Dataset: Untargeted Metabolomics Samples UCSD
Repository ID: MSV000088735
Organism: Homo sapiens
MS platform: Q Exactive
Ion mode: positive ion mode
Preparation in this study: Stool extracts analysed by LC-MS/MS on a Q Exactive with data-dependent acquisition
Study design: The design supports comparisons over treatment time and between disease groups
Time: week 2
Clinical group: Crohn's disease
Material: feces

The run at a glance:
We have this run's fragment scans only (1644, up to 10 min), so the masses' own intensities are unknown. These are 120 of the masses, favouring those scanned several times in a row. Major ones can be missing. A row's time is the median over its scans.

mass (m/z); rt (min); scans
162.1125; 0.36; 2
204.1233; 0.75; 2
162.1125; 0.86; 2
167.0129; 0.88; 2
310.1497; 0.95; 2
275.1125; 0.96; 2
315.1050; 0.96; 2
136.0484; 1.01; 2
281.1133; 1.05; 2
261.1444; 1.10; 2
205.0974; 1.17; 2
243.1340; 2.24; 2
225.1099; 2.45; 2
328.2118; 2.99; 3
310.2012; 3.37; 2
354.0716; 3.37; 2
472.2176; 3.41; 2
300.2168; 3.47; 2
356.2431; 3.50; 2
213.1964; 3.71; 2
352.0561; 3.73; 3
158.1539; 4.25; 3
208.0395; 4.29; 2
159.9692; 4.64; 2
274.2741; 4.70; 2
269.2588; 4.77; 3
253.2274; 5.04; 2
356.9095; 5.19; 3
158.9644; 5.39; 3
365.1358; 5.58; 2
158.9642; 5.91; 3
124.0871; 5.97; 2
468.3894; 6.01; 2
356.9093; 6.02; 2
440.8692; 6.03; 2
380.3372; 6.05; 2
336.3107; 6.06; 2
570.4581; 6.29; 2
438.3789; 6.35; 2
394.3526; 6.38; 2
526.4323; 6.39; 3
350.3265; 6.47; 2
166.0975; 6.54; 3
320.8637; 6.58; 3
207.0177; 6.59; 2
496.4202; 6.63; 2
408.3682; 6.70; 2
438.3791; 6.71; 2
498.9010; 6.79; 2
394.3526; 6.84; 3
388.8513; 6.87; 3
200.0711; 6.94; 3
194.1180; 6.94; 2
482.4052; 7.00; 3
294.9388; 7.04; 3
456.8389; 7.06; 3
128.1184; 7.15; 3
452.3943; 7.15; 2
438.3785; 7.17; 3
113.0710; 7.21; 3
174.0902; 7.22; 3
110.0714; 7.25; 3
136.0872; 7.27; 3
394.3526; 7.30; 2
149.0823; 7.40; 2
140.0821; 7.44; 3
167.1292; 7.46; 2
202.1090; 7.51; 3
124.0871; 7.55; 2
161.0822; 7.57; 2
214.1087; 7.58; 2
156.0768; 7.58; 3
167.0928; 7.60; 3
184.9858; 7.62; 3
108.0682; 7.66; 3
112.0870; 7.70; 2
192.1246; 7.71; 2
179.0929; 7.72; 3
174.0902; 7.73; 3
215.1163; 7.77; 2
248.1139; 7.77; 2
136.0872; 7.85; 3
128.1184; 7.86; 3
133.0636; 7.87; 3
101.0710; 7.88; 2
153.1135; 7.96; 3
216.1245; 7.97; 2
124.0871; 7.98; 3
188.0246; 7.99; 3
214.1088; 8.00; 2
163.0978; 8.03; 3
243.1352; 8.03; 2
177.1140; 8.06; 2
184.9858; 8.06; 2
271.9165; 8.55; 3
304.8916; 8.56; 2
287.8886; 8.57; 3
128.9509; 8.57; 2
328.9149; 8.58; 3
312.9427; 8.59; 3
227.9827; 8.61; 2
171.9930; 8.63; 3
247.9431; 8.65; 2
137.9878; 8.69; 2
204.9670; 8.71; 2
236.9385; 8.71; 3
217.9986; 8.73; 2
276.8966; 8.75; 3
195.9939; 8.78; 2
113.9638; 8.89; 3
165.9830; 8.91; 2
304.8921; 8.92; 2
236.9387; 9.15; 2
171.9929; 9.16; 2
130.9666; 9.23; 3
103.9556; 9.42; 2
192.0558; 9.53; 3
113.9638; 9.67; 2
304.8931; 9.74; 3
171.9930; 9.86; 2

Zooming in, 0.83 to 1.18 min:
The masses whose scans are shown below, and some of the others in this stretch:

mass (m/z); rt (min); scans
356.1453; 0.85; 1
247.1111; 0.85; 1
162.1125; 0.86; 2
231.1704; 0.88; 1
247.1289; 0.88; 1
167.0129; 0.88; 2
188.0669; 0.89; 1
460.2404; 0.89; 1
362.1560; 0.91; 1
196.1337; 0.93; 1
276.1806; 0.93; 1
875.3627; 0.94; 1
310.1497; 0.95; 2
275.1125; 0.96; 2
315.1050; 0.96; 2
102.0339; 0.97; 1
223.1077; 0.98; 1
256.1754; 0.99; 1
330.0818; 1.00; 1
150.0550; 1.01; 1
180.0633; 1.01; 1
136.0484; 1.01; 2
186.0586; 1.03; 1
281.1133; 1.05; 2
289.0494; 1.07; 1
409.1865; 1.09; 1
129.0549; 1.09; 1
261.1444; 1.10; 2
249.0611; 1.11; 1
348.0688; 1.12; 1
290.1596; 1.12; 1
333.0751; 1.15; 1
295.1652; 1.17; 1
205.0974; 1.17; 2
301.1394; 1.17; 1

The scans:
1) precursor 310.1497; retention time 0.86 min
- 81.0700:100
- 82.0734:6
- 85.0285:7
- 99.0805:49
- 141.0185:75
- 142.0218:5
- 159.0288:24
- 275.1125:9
Likely formula C12H20O8 ([M+NH4]+, ion C12H24NO8+).
Chance of each structure for C12H20O8 [M+NH4]+:
- O=C(O)C1OC(OC2CCCCC2O)C(O)C(O)C1O 10%
- O=C(O)C1OC(OC2CCC(O)CC2)C(O)C(O)C1O (in silico) 4%
- none of these 86%
Annotated peaks:
- 275.1125 = C12H19O7+
- 159.0288 = C6H7O5+
- 141.0185 = C6H5O4+
- 99.0805 = C6H11O+
- 85.0285 = C4H5O2+
- 81.0700 = C6H9+

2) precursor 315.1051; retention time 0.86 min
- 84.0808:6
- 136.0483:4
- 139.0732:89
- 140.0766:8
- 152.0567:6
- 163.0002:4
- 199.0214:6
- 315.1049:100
Elutes with scan 1, and together they fit one molecule, C12H20O8, as [M+NH4]+ there and [M+Na]+ here. The ion is then C12H20NaO8+.
Annotated peaks:
- 315.1049 = C12H20NaO8+ precursor
- 199.0214 = C6H8NaO6+
- 139.0732 = C6H12NaO2+

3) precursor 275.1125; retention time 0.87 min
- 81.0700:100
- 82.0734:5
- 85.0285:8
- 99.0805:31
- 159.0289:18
Appears at about the same time as scan 1, and the two masses fit one molecule, C12H20O8, as [M+NH4]+ there and [M+H-H2O]+ here. So this ion is probably C12H19O7+.
Chance of each structure for C12H18O7 [M+H]+:
- O=C1OC(C(O)CO)C(OC2CCCCC2O)C1=O 15%
- none of these 85%
Annotated peaks:
- 159.0289 = C6H7O5+
- 99.0805 = C6H11O+
- 85.0285 = C4H5O2+
- 81.0700 = C6H9+

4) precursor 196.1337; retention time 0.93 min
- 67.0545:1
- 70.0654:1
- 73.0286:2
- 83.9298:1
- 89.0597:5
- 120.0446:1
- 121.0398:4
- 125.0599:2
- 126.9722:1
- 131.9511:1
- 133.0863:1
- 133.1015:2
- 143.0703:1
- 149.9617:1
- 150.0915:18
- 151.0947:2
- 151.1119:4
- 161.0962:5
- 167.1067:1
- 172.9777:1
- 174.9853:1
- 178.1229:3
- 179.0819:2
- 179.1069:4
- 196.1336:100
Composition C11H18NO2+; not identified further.
Annotated peaks:
- 196.1336 = C11H18NO2+ precursor
- 179.1069 = C11H15O2+
- 178.1229 = C11H16NO+
- 167.1067 = C10H15O2+
- 161.0962 = C11H13O+
- 151.1119 = C10H15O+
- 150.0915 = C9H12NO+
- 133.1015 = C10H13+
- 125.0599 = C7H9O2+
- 73.0286 = C3H5O2+
- 70.0654 = C4H8N+
- 67.0545 = C5H7+

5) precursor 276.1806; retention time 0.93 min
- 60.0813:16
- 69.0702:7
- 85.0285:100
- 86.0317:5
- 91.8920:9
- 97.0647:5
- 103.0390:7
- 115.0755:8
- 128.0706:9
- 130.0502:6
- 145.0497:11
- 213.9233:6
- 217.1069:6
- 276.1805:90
CAR 6:0;O, C13H25NO5, [M+H]+; acylcarnitine by its class-specific fragments. Only the carbons, unsaturation and extra oxygens of the chain are known.
Annotated peaks:
- 276.1805 = C13H26NO5+ precursor
- 217.1069 = C10H17O5+
- 145.0497 = C6H9O4+
- 130.0502 = C5H8NO3+
- 128.0706 = C6H10NO2+
- 115.0755 = C6H11O2+
- 103.0390 = C4H7O3+
- 97.0647 = C6H9O+
- 85.0285 = C4H5O2+
- 69.0702 = C5H9+
- 60.0813 = C3H10N+

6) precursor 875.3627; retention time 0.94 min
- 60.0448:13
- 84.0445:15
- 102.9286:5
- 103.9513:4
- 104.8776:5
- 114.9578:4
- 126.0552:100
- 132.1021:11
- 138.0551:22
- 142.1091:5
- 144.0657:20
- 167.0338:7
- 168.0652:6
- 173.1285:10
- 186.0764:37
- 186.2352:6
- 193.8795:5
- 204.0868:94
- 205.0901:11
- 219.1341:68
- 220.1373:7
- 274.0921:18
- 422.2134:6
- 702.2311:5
Tentative composition C34H59N4O22+.
Annotated peaks:
- 422.2134 = C17H32N3O9+
- 274.0921 = C11H16NO7+
- 219.1341 = C9H19N2O4+
- 204.0868 = C8H14NO5+
- 186.0764 = C8H12NO4+
- 173.1285 = C8H17N2O2+
- 168.0652 = C8H10NO3+
- 167.0338 = C8H7O4+
- 144.0657 = C6H10NO3+
- 138.0551 = C7H8NO2+
- 132.1021 = C6H14NO2+
- 126.0552 = C6H8NO2+
- 84.0445 = C4H6NO+
- 60.0448 = C2H6NO+

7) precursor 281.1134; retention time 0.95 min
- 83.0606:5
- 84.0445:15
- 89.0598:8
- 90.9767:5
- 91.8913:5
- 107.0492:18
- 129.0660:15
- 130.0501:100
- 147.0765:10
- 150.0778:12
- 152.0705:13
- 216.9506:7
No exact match. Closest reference: a known compound, NC(=O)CCC(NC(=O)CCc1ccccc1)C(=O)O ([M+H]+ 279.1339), shifted by +1.9793 (+O -CH2). 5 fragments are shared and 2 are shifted. Formula C13H16N2O5, [M+H]+. Treat the relationship as a lead only.
Annotated peaks:
- 152.0705 = C8H10NO2+
- 147.0765 = C5H11N2O3+
- 130.0501 = C5H8NO3+
- 129.0660 = C5H9N2O2+
- 107.0492 = C7H7O+
- 84.0445 = C4H6NO+
- 83.0606 = C4H7N2+

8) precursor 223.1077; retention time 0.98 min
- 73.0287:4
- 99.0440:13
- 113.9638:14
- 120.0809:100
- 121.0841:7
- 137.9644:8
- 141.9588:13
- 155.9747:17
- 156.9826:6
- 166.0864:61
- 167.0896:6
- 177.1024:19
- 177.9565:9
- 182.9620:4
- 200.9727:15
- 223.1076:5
Likely Glycyl-phenylalanine, NCC(=O)NC(Cc1ccccc1)C(=O)O or a close isomer (C11H14N2O3, [M+H]+). Class: Carboxylic acids and derivatives.
Annotated peaks:
- 223.1076 = C11H15N2O3+ precursor
- 177.1024 = C10H13N2O+
- 166.0864 = C9H12NO2+
- 120.0809 = C8H10N+
- 99.0440 = C5H7O2+
- 73.0287 = C3H5O2+

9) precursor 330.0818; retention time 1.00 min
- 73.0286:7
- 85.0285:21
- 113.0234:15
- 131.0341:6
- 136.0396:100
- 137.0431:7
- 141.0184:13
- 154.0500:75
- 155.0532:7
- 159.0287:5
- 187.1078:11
Likely formula C13H15NO9 ([M+H]+, ion C13H16NO9+). Class: Organooxygen compounds.
Annotated peaks:
- 159.0287 = C6H7O5+
- 154.0500 = C7H8NO3+
- 141.0184 = C6H5O4+
- 136.0396 = C7H6NO2+
- 131.0341 = C5H7O4+
- 113.0234 = C5H5O3+
- 85.0285 = C4H5O2+
- 73.0286 = C3H5O2+

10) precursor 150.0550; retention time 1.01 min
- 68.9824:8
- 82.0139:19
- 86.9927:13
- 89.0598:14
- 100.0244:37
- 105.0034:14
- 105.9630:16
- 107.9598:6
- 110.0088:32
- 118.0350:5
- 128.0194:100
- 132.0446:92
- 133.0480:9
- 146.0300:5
Tentative composition C8H8NO2+. Some main peaks are unassigned, so the spectrum may be mixed.

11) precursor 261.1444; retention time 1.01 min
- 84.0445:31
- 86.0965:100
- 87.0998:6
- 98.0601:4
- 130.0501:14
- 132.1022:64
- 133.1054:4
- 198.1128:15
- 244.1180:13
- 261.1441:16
Level 2: gamma-Glutamylleucine | C11H20N2O5 | [M+H]+ | C(CC(O)=NC(CC(C)C)C(=O)O)C(N)C(=O)O Stereochemistry is not determined.
Annotated peaks:
- 261.1441 = C11H21N2O5+ precursor
- 244.1180 = C11H18NO5+
- 198.1128 = C10H16NO3+
- 132.1022 = C6H14NO2+
- 130.0501 = C5H8NO3+
- 86.0965 = C5H12N+
- 84.0445 = C4H6NO+

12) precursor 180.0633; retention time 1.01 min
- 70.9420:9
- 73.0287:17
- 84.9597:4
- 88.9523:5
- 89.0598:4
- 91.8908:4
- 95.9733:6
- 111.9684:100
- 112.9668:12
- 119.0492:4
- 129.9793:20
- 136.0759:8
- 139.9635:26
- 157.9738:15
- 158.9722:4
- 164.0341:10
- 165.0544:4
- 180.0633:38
Composition C7H11NNaO3+; not identified further. Another ion of the same compound would help confirm this. Some main peaks are unassigned, so the spectrum may be mixed.

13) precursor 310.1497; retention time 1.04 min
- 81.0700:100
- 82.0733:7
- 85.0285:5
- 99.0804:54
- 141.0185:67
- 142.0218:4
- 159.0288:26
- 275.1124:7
Likely formula C12H20O8 ([M+NH4]+, ion C12H24NO8+).
Chance of each structure for C12H20O8 [M+NH4]+:
- O=C(O)C1OC(OC2CCCCC2O)C(O)C(O)C1O 10%
- O=C(O)C1OC(OC2CCC(O)CC2)C(O)C(O)C1O (in silico) 4%
- none of these 86%
Annotated peaks:
- 275.1124 = C12H19O7+
- 159.0288 = C6H7O5+
- 141.0185 = C6H5O4+
- 99.0804 = C6H11O+
- 85.0285 = C4H5O2+
- 81.0700 = C6H9+

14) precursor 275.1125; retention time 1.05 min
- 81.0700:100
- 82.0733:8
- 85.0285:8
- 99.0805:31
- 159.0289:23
Comes out with scan 1, and the two masses fit one molecule, C12H20O8, as [M+NH4]+ there and [M+H-H2O]+ here. So this ion is probably C12H19O7+.
Chance of each structure for C12H18O7 [M+H]+:
- O=C1OC(C(O)CO)C(OC2CCCCC2O)C1=O 15%
- none of these 85%
Annotated peaks:
- 159.0289 = C6H7O5+
- 99.0805 = C6H11O+
- 85.0285 = C4H5O2+
- 81.0700 = C6H9+

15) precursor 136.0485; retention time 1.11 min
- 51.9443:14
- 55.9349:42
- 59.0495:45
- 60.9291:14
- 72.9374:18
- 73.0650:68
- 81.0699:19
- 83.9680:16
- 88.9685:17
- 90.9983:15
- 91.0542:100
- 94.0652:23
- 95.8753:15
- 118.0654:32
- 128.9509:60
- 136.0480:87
Small ions: 81.0699 C6H9+, 73.0650 C4H9O+, 59.0495 C3H7O+.

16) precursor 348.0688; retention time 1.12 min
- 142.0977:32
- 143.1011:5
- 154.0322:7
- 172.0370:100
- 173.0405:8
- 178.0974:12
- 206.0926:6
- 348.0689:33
Mass differences fit C6H8O6 to 172.0370. Small ions: 142.0977 C6H12N3O+.

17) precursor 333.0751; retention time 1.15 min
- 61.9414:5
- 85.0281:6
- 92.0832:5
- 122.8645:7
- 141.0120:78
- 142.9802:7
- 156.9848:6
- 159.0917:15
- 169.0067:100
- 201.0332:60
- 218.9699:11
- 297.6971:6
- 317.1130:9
[M+H]+ of C12H16N2O7S, probably COC(=O)Cc1cn(C2OC(CO)C(O)C2O)c(=S)[nH]c1=O. Class: Pyrimidine nucleosides.
Chance of each structure:
- COC(=O)Cc1cn(C2OC(CO)C(O)C2O)c(=S)[nH]c1=O as [M+H]+ 72%
- COC(=O)CSc1[nH]c(=O)cc[n+]1C1OC(CO)C(O)C1O as [M+H]+ 4%
- none of these 24%
Annotated peaks:
- 218.9699 = C5H3N2O6S+
- 201.0332 = C7H9N2O3S+ from *n1cc(CC(=O)OC)c(=O)[nH]c1=S
- 169.0067 = C6H5N2O2S+
- 159.0917 = C10H11N2+
- 142.9802 = C5H3O3S+
- 141.0120 = C5H5N2OS+
- 85.0281 = C4H5O2+

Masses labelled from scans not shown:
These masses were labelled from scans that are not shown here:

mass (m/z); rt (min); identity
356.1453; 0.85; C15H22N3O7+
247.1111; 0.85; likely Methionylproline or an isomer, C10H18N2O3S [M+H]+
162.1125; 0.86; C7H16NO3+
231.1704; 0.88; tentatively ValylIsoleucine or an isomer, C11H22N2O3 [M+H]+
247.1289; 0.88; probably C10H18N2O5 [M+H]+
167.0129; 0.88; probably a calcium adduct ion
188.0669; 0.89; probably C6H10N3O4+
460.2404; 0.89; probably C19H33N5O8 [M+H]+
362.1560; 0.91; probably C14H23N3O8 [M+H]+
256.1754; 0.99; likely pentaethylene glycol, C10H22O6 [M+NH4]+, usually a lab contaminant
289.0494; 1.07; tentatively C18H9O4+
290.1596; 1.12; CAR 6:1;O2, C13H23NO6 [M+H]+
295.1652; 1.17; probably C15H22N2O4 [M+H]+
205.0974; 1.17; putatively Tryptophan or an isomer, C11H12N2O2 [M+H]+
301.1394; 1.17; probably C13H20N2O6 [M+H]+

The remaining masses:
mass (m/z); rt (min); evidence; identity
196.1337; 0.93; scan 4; C11H18NO2+
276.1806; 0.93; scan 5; CAR 6:0;O, C13H25NO5 [M+H]+
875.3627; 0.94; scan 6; tentatively C34H59N4O22+
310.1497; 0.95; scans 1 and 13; probably C12H20O8 [M+NH4]+
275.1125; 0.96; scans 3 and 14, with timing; probably [M+H-H2O]+ of the molecule that gives 310.1497 (C12H20O8)
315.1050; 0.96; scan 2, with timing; probably [M+Na]+ of the molecule that gives 310.1497 (C12H20O8)
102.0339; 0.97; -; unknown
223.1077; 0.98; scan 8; likely Glycyl-phenylalanine or an isomer, C11H14N2O3 [M+H]+
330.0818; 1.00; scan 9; probably C13H15NO9 [M+H]+
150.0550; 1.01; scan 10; tentatively C8H8NO2+ (the spectrum may be mixed)
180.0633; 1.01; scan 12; probably C7H11NNaO3+ (the spectrum may be mixed)
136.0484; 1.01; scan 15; unknown
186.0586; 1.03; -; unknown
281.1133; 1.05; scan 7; probably C13H16N2O5 [M+H]+
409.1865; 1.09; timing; probably [2M+H]+ of the molecule that gives 205.0974 (putatively Tryptophan or an isomer)
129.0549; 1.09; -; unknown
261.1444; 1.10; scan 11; putatively gamma-Glutamylleucine or an isomer, C11H20N2O5 [M+H]+
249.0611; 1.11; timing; probably [M+2Na-H]+ of the molecule that gives 205.0974 (putatively Tryptophan or an isomer)
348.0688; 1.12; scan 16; unknown
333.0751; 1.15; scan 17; likely COC(=O)Cc1cn(C2OC(CO)C(O)C2O)c(=S)[nH]c1=O, C12H16N2O7S [M+H]+

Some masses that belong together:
- At 0.95 min, 3 masses probably come from one molecule, C12H20O8: 310.1497 [M+NH4]+, 315.1050 [M+Na]+ and 275.1125 [M+H-H2O]+.
- At 1.17 min, 3 masses probably come from one molecule, putatively Tryptophan or an isomer (C11H12N2O2): 205.0974 [M+H]+, 249.0611 [M+2Na-H]+ and 409.1865 [2M+H]+.